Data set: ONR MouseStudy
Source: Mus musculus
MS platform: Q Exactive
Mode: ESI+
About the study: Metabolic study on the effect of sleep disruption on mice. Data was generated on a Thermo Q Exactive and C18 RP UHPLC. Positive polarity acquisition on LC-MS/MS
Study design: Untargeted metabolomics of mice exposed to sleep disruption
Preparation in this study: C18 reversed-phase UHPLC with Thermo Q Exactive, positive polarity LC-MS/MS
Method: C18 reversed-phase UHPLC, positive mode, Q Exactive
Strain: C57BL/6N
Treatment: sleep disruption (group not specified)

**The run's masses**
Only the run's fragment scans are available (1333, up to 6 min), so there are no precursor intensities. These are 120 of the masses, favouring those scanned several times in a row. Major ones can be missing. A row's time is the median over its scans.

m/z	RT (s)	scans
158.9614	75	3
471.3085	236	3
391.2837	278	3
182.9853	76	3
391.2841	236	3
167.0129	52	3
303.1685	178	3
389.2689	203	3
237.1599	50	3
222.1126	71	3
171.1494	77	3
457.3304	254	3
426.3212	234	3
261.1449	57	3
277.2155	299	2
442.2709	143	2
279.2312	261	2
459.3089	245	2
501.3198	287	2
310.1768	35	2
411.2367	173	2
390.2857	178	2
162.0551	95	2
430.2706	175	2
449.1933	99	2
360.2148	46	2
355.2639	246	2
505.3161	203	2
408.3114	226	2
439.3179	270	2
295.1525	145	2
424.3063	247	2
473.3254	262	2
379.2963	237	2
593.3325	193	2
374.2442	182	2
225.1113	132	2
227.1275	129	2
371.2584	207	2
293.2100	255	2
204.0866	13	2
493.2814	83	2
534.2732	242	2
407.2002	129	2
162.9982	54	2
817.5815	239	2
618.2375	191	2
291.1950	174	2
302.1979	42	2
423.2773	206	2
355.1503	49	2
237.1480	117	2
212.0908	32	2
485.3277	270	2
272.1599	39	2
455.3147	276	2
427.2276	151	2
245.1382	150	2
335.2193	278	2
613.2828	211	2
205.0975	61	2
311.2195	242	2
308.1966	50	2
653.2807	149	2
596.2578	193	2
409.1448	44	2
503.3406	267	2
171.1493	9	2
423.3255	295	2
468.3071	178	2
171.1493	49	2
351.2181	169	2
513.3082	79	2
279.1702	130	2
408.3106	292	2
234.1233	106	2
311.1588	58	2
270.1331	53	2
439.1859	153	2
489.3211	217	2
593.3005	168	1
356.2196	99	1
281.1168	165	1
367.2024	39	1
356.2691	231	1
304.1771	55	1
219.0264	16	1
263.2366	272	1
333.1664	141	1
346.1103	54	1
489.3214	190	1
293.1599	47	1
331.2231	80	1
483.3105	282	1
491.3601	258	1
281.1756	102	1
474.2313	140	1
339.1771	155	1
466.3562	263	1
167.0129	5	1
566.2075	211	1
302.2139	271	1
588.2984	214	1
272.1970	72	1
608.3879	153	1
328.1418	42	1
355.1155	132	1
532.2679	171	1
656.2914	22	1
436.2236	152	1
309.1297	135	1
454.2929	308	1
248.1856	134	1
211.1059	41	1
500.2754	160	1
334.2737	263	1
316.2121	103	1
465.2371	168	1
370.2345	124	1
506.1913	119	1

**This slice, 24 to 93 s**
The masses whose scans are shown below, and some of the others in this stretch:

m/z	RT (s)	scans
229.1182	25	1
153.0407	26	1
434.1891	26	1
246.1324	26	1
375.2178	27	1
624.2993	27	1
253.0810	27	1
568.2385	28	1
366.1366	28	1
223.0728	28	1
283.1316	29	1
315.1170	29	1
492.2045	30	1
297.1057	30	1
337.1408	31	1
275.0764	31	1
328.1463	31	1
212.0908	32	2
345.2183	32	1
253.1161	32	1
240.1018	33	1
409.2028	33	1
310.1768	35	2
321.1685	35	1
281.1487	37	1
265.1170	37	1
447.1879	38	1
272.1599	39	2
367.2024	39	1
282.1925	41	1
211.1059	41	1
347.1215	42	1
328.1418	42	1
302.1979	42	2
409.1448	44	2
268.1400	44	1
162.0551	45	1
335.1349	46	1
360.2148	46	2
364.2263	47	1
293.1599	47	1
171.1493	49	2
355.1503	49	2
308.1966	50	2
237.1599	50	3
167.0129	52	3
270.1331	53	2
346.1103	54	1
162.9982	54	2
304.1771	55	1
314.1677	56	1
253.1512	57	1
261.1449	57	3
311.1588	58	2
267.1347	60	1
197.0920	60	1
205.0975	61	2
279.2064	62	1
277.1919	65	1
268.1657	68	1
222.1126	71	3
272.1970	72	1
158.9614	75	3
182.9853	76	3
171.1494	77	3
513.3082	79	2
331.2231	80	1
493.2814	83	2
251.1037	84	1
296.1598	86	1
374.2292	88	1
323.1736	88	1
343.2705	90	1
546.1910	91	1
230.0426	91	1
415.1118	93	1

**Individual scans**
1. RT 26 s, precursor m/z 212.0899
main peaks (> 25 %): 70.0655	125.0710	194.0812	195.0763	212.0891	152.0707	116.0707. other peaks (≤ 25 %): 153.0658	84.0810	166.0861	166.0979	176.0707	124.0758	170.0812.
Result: Best ion formula, uncertain: C8H15NNaO4+. Another ion of the same compound would help confirm this.

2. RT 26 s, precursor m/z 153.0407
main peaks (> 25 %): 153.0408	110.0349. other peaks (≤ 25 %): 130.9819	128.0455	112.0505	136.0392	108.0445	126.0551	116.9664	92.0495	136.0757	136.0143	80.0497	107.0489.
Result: Ion C5H5N4O2+, likely [M+H]+ of C5H4N4O2; structure open.

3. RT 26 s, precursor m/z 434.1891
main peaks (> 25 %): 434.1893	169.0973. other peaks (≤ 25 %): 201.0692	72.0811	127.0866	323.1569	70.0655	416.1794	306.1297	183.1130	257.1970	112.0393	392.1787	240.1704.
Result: Ion C17H32N5O4S2+, likely [M+H]+ of C17H31N5O4S2; structure open. Class: Carboxylic acids and derivatives.
Fragment ions: 70.0655 C4H8N+; 72.0811 C4H10N+; 112.0393 C5H6NO2+; 127.0866 C6H11N2O+; 169.0973 C8H13N2O2+; 183.1130 C9H15N2O2+; 240.1704 C12H22N3O2+; 257.1970 C12H25N4O2+; 306.1297 C12H24N3O2S2+; 323.1569 C12H27N4O2S2+; 392.1787 C15H30N5O3S2+ loss of C2H2O; 416.1794 C17H30N5O3S2+ loss of H2O; 434.1893 precursor

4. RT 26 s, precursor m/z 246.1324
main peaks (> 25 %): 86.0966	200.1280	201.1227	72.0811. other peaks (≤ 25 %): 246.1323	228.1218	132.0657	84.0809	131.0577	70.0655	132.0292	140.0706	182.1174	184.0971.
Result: Ion C11H20NO5+, likely [M+H]+ of C11H19NO5; structure open. Class: Carboxylic acids and derivatives.
Fragment ions: 70.0655 C4H8N+; 72.0811 C4H10N+; 84.0809 C5H10N+; 86.0966 C5H12N+; 132.0292 C4H6NO4+; 132.0657 C5H10NO3+; 140.0706 C7H10NO2+; 182.1174 C10H16NO2+ loss of CH2O2 + H2O; 184.0971 C9H14NO3+ loss of C2H6O2; 200.1280 C10H18NO3+ loss of CH2O2; 228.1218 C11H18NO4+ loss of H2O; 246.1323 precursor
Structure candidates for C11H19NO5 [M+H]+, most likely first: CC(C)CC(C(=O)O)N1CC(O)CC1C(=O)O, p=11%; none of these, p=89%

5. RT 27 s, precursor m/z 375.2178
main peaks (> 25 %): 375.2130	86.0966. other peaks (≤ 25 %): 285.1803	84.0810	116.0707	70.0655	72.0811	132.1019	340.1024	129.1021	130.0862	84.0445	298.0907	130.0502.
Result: Fragments with one fitting formula: 130.0502 C5H8NO3+, 116.0707 C5H10NO2+, 86.0966 C5H12N+, 84.0810 C5H10N+, 84.0445 C4H6NO+, 72.0811 C4H10N+, 70.0655 C4H8N+. Commonly read as 86.0966 (leucine or isoleucine immonium), 84.0810 (lysine or pipecolate immonium), 84.0445 (glutamate or glutamine fragment), though other structures fit.

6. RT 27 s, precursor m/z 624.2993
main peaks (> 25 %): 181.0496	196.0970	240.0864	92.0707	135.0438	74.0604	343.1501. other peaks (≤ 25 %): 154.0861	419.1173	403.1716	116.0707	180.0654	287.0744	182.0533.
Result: Fragments with one fitting formula: 116.0707 C5H10NO2+, 92.0707 C3H10NO2+, 74.0604 C3H8NO+.

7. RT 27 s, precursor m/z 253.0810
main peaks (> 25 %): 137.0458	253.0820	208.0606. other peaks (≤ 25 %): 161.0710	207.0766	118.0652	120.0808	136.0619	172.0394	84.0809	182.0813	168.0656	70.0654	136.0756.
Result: Ion C11H13N2O5+, likely [M+H]+ of C11H12N2O5; structure open.
Fragment ions: 70.0654 C4H8N+; 84.0809 C5H10N+; 118.0652 C8H8N+; 120.0808 C8H10N+; 136.0756 C8H10NO+; 161.0710 C9H9N2O+ loss of C2H4O4; 168.0656 C8H10NO3+ loss of C3H3NO2; 172.0394 C10H6NO2+; 182.0813 C9H12NO3+ loss of C2HNO2; 207.0766 C10H11N2O3+ loss of CH2O2; 208.0606 C10H10NO4+ loss of CH3NO; 253.0820 precursor

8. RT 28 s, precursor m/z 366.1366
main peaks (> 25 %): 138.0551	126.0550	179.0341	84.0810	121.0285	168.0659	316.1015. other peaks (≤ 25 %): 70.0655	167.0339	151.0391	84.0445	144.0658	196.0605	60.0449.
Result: Best ion formula, uncertain: C14H24NO10+. This scan alone may not settle the call.
Fragment ions: 60.0449 C2H6NO+; 70.0655 C4H8N+; 84.0445 C4H6NO+; 84.0810 C5H10N+; 121.0285 C7H5O2+; 126.0550 C6H8NO2+; 138.0551 C7H8NO2+; 144.0658 C6H10NO3+; 151.0391 C8H7O3+; 167.0339 C8H7O4+; 168.0659 C8H10NO3+; 179.0341 C9H7O4+; 196.0605 C9H10NO4+; 316.1015 C13H18NO8+
Structure candidates for C14H23NO10 [M+H]+, most likely first: N-acetyl-9-O-acetyl-2-O-methyl-alpha-neuraminic acid, COC1(C(=O)O)CC(O)C(NC(C)=O)C(C(O)C(O)COC(C)=O)O1, p=19%; COC(COC(C)=O)C(O)C1OC(O)(C(=O)O)CC(O)C1NC(C)=O, p=4%; COC1(C(=O)O)CC(OC(C)=O)C(NC(C)=O)C(C(O)C(O)CO)O1, p=3%; none of these, p=74%

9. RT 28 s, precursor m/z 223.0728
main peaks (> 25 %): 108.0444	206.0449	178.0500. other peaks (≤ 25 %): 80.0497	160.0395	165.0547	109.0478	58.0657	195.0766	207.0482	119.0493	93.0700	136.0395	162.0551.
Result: Ion C10H11N2O4+, likely [M+H]+ of C10H10N2O4; structure open.
Fragment ions: 80.0497 C5H6N+; 93.0700 C7H9+; 108.0444 C6H6NO+; 119.0493 C8H7O+; 136.0395 C7H6NO2+ loss of C3H5NO2; 160.0395 C9H6NO2+ loss of CH5NO2; 162.0551 C9H8NO2+ loss of CH3NO2; 165.0547 C9H9O3+ loss of CH2N2O; 178.0500 C9H8NO3+ loss of CH3NO; 195.0766 C9H11N2O3+ loss of CO; 206.0449 C10H8NO4+ loss of NH3

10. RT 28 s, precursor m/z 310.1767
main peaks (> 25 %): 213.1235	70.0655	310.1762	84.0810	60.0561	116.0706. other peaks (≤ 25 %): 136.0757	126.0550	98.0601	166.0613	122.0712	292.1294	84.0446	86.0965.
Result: Tentatively Pro-Pro-Pro, O=C(O)C1CCCN1C(=O)C1CCCN1C(=O)C1CCCN1 or a related isomer (C15H23N3O4, [M+H]+). Class: Polypeptides.
Fragment ions: 70.0655 C4H8N+; 84.0446 C4H6NO+; 84.0810 C5H10N+; 86.0965 C5H12N+; 98.0601 C5H8NO+; 116.0706 C5H10NO2+; 122.0712 C6H8N3+; 126.0550 C6H8NO2+; 136.0757 C8H10NO+; 166.0613 C7H8N3O2+; 213.1235 C10H17N2O3+ loss of C5H7NO; 310.1762 precursor

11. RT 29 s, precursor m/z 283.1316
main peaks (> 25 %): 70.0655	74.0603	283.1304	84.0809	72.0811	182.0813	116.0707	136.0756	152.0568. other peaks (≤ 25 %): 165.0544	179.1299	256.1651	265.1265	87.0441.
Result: Fragments with one fitting formula: 116.0707 C5H10NO2+, 87.0441 C4H7O2+, 84.0809 C5H10N+, 74.0603 C3H8NO+, 72.0811 C4H10N+, 70.0655 C4H8N+. Commonly read as 84.0809 (lysine or pipecolate immonium), 70.0655 (proline immonium), though other structures fit.

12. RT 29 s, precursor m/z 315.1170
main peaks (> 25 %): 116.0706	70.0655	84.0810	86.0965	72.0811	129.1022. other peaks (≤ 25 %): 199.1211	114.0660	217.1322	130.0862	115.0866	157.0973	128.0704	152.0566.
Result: Best ion formula, uncertain: C13H19N2O7+. Another ion of the same compound would help confirm this.
Fragment ions: 70.0655 C4H8N+; 72.0811 C4H10N+; 84.0810 C5H10N+; 86.0965 C5H12N+; 115.0866 C5H11N2O+; 116.0706 C5H10NO2+; 128.0704 C6H10NO2+; 129.1022 C6H13N2O+; 130.0862 C6H12NO2+; 157.0973 C7H13N2O2+

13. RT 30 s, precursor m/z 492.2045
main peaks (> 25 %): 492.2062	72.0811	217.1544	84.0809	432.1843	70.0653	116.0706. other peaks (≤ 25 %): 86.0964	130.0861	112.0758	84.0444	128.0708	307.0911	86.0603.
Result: Mass differences fit C2H4O2 to 432.1843. Fragments with one fitting formula: 116.0706 C5H10NO2+, 86.0964 C5H12N+, 86.0603 C4H8NO+, 84.0809 C5H10N+, 84.0444 C4H6NO+, 72.0811 C4H10N+, 70.0653 C4H8N+. Commonly read as 86.0964 (leucine or isoleucine immonium), 84.0809 (lysine or pipecolate immonium), 70.0653 (proline immonium), though other structures fit.

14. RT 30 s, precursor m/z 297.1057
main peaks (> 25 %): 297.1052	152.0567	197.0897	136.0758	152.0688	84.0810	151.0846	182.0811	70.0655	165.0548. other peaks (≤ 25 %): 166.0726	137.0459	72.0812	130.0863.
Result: Ion C11H18N2NaO6+, likely [M+Na]+ of C11H18N2O6; structure open. Class: Carboxylic acids and derivatives.
Fragment ions: 70.0655 C4H8N+; 72.0812 C4H10N+; 84.0810 C5H10N+; 130.0863 C6H12NO2+; 136.0758 C8H10NO+; 151.0846 C6H12N2NaO+; 152.0688 C6H11NNaO2+; 165.0548 C9H9O3+; 182.0811 C9H12NO3+; 197.0897 C7H14N2NaO3+; 297.1052 precursor
Structure candidates for C11H18N2O6 [M+Na]+, most likely first: CC(=O)NCCCC(NC(=O)CCC(=O)O)C(=O)O (in silico), p=12%; none of these, p=88%

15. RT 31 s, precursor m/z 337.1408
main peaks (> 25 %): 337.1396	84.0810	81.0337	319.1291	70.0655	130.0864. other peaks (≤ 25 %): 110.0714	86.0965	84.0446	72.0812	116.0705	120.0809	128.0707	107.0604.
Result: Best ion formula, uncertain: C16H21N2O6+. This scan alone may not settle the call.
Fragment ions: 70.0655 C4H8N+; 72.0812 C4H10N+; 81.0337 C5H5O+; 84.0446 C4H6NO+; 84.0810 C5H10N+; 86.0965 C5H12N+; 107.0604 C6H7N2+; 116.0705 C5H10NO2+; 120.0809 C8H10N+; 128.0707 C6H10NO2+; 130.0864 C6H12NO2+; 319.1291 C16H19N2O5+ loss of H2O; 337.1396 precursor

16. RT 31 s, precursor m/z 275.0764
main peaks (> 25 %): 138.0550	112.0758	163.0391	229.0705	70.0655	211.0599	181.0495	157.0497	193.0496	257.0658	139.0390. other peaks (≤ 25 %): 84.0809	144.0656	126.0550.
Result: Ion C10H12N4NaO4+, likely [M+Na]+ of C10H12N4O4; structure open. This scan alone may not settle the call.
Fragment ions: 70.0655 C4H8N+; 84.0809 C5H10N+; 112.0758 C6H10NO+; 126.0550 C6H8NO2+; 138.0550 C7H8NO2+; 139.0390 C7H7O3+; 144.0656 C6H10NO3+; 157.0497 C7H9O4+; 211.0599 C9H8N4NaO+ loss of CH2O2 + H2O; 229.0705 C9H10N4NaO2+ loss of CH2O2; 257.0658 C10H10N4NaO3+ loss of H2O
Structure candidates for C10H12N4O4 [M+Na]+, most likely first: Deoxyinosine, O=c1[nH]cnc2c1ncn2C1CC(O)C(CO)O1, p=23%; none of these, p=77%

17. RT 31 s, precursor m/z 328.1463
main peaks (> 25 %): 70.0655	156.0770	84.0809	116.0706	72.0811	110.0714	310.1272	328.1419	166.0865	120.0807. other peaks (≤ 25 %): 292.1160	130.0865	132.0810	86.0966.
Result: Fragments with one fitting formula: 132.0810 C9H10N+, 120.0807 C8H10N+, 116.0706 C5H10NO2+, 86.0966 C5H12N+, 84.0809 C5H10N+, 72.0811 C4H10N+, 70.0655 C4H8N+. Commonly read as 120.0807 (phenylalanine immonium), 86.0966 (leucine or isoleucine immonium), 84.0809 (lysine or pipecolate immonium), though other structures fit.

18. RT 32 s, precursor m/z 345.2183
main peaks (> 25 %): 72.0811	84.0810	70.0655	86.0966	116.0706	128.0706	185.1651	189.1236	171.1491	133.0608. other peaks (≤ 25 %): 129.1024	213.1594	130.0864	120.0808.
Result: Fragments with one fitting formula: 120.0808 C8H10N+, 116.0706 C5H10NO2+, 86.0966 C5H12N+, 84.0810 C5H10N+, 72.0811 C4H10N+, 70.0655 C4H8N+. Commonly read as 86.0966 (leucine or isoleucine immonium), 84.0810 (lysine or pipecolate immonium), 70.0655 (proline immonium), though other structures fit. Ranked ion formulas (unconfirmed): C20H29N2O3+, score 0.18.

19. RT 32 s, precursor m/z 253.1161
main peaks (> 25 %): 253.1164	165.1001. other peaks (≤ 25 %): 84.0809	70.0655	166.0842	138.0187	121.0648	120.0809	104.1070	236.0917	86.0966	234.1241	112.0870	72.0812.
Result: Tentatively N,N'-Diacetyl-lysine, CC(=O)NCCCCC(NC(C)=O)C(=O)O (C10H18N2O4, [M+Na]+).
Fragment ions: 70.0655 C4H8N+; 72.0812 C4H10N+; 84.0809 C5H10N+; 86.0966 C5H12N+; 104.1070 C5H14NO+; 120.0809 C8H10N+; 121.0648 C8H9O+; 138.0187 C6H4NO3+; 165.1001 C7H14N2NaO+ loss of C3H4O3; 166.0842 C7H13NNaO2+ loss of C3H5NO2; 253.1164 precursor
Structure candidates for C10H18N2O4 [M+Na]+, most likely first: N,N'-Diacetyl-lysine, CC(=O)NCCCCC(NC(C)=O)C(=O)O, p=59%; none of these, p=41%

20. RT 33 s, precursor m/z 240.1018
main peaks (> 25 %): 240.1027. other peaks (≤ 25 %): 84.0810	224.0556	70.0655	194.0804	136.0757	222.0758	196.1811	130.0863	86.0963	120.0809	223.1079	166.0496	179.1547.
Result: Fragments with one fitting formula: 120.0809 C8H10N+, 86.0963 C5H12N+, 84.0810 C5H10N+, 70.0655 C4H8N+. Commonly read as 120.0809 (phenylalanine immonium), 86.0963 (leucine or isoleucine immonium), 84.0810 (lysine or pipecolate immonium), though other structures fit.

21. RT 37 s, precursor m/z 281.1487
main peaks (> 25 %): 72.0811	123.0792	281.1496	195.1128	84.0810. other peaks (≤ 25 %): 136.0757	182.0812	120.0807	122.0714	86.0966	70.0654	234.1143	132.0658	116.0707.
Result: Tentatively Val-Tyr, CC(C)C(N)C(=O)NC(Cc1ccc(O)cc1)C(=O)O or a related isomer (C14H20N2O4, [M+H]+). Class: Carboxylic acids and derivatives.
Fragment ions: 70.0654 C4H8N+; 72.0811 C4H10N+; 84.0810 C5H10N+; 86.0966 C5H12N+; 116.0707 C5H10NO2+; 120.0807 C8H10N+; 132.0658 C5H10NO3+; 136.0757 C8H10NO+; 182.0812 C9H12NO3+ loss of C5H9NO; 195.1128 C10H15N2O2+ loss of C4H6O2; 281.1496 precursor

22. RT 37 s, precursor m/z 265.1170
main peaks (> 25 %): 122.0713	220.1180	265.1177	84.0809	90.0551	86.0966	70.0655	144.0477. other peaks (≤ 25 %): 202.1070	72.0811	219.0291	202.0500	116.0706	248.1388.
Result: Best ion formula, uncertain: C13H17N2O4+. This scan alone may not settle the call.
Fragment ions: 70.0655 C4H8N+; 72.0811 C4H10N+; 84.0809 C5H10N+; 86.0966 C5H12N+; 90.0551 C3H8NO2+; 116.0706 C5H10NO2+; 202.0500 C11H8NO3+; 265.1177 precursor

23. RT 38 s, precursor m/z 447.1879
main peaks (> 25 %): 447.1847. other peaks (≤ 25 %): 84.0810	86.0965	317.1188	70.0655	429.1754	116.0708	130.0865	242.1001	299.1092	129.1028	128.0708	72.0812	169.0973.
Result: Fragments with one fitting formula: 129.1028 C6H13N2O+, 116.0708 C5H10NO2+, 86.0965 C5H12N+, 84.0810 C5H10N+, 72.0812 C4H10N+, 70.0655 C4H8N+. Commonly read as 84.0810 (lysine or pipecolate immonium), 70.0655 (proline immonium), though other structures fit.

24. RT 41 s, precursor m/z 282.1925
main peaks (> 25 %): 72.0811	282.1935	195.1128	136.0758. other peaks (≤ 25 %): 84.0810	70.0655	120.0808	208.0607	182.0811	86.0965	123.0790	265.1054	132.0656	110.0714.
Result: Fragments with one fitting formula: 120.0808 C8H10N+, 86.0965 C5H12N+, 84.0810 C5H10N+, 72.0811 C4H10N+, 70.0655 C4H8N+. Commonly read as 120.0808 (phenylalanine immonium), 86.0965 (leucine or isoleucine immonium), 84.0810 (lysine or pipecolate immonium), though other structures fit.

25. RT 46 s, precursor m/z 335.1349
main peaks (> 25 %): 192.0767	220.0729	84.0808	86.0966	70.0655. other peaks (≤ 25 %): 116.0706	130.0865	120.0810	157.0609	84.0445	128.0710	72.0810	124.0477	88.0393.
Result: Fragments with one fitting formula: 128.0710 C6H10NO2+, 120.0810 C8H10N+, 116.0706 C5H10NO2+, 88.0393 C3H6NO2+, 86.0966 C5H12N+, 84.0808 C5H10N+, 84.0445 C4H6NO+, 72.0810 C4H10N+, 70.0655 C4H8N+. Commonly read as 120.0810 (phenylalanine immonium), 86.0966 (leucine or isoleucine immonium), 84.0808 (lysine or pipecolate immonium), though other structures fit. Ranked ion formulas (unconfirmed): C15H19N4O5+, score 0.26.

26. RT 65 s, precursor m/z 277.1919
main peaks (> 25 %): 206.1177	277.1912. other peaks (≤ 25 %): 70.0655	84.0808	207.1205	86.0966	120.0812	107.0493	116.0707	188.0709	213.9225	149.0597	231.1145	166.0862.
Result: Best ion formula, uncertain: C16H25N2O2+.
Fragment ions: 70.0655 C4H8N+; 84.0808 C5H10N+; 86.0966 C5H12N+; 107.0493 C7H7O+; 116.0707 C5H10NO2+; 120.0812 C8H10N+; 149.0597 C9H9O2+; 166.0862 C9H12NO2+; 206.1177 C12H16NO2+ loss of C4H9N; 277.1912 precursor

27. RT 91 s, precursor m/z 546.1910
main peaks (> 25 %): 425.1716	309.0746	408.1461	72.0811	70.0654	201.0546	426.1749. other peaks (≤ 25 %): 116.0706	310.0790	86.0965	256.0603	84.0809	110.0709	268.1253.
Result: Fragments with one fitting formula: 116.0706 C5H10NO2+, 110.0709 C5H8N3+, 86.0965 C5H12N+, 84.0809 C5H10N+, 72.0811 C4H10N+, 70.0654 C4H8N+. Commonly read as 70.0654 (proline immonium), though other structures fit.

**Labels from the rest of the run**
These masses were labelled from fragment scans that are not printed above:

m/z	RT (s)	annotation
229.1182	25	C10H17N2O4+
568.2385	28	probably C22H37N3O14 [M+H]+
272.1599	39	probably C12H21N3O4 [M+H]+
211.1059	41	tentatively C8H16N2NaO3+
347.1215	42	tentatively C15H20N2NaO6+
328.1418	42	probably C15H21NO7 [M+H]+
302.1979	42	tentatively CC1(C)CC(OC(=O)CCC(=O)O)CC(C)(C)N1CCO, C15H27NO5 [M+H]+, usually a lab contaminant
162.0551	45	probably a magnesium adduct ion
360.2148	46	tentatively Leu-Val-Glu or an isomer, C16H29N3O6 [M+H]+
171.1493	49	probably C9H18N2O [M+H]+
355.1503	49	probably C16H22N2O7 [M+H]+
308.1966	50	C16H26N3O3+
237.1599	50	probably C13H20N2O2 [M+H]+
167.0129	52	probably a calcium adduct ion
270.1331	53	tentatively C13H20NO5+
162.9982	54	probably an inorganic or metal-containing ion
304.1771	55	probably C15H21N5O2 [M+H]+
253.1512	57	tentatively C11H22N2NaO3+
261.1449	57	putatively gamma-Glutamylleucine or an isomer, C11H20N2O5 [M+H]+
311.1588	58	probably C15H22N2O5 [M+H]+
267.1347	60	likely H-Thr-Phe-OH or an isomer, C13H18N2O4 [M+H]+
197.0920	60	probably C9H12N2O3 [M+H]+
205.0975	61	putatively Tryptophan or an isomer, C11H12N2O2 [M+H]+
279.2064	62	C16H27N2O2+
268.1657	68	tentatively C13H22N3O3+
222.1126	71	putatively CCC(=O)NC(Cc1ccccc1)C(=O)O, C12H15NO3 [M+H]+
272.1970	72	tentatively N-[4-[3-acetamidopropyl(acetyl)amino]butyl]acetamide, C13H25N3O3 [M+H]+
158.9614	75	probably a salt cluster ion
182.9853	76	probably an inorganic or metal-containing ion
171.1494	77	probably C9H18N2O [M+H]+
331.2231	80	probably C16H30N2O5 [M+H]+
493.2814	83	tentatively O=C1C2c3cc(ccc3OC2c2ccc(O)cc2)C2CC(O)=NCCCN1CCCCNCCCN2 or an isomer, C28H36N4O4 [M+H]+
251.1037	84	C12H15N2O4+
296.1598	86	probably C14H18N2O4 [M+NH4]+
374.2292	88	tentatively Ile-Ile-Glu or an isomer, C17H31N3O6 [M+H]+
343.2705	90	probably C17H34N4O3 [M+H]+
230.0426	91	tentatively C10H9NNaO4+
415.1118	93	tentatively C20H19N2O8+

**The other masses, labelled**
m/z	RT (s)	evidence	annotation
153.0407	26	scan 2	probably C5H4N4O2 [M+H]+
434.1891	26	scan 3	probably C17H31N5O4S2 [M+H]+
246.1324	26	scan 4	probably C11H19NO5 [M+H]+
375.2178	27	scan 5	unassigned
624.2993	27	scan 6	unassigned
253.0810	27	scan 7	probably C11H12N2O5 [M+H]+
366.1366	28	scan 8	tentatively C14H24NO10+
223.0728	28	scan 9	probably C10H10N2O4 [M+H]+
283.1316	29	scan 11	unassigned
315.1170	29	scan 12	tentatively C13H19N2O7+
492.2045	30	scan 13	unassigned
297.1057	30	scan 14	probably C11H18N2O6 [M+Na]+
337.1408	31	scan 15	tentatively C16H21N2O6+
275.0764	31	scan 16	probably C10H12N4O4 [M+Na]+
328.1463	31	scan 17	unassigned
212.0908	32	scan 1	tentatively C8H15NNaO4+
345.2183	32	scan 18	unassigned
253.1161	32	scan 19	tentatively N,N'-Diacetyl-lysine, C10H18N2O4 [M+Na]+
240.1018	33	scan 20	unassigned
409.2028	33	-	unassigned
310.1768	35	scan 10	tentatively Pro-Pro-Pro or an isomer, C15H23N3O4 [M+H]+
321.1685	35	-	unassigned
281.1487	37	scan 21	tentatively Val-Tyr or an isomer, C14H20N2O4 [M+H]+
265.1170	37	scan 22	tentatively C13H17N2O4+
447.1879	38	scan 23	unassigned
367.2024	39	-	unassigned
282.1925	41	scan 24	unassigned
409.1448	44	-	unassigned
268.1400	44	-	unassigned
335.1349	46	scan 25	unassigned
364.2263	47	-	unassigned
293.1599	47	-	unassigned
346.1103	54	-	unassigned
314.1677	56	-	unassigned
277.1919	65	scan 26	tentatively C16H25N2O2+
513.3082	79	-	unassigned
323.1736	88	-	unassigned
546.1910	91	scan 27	unassigned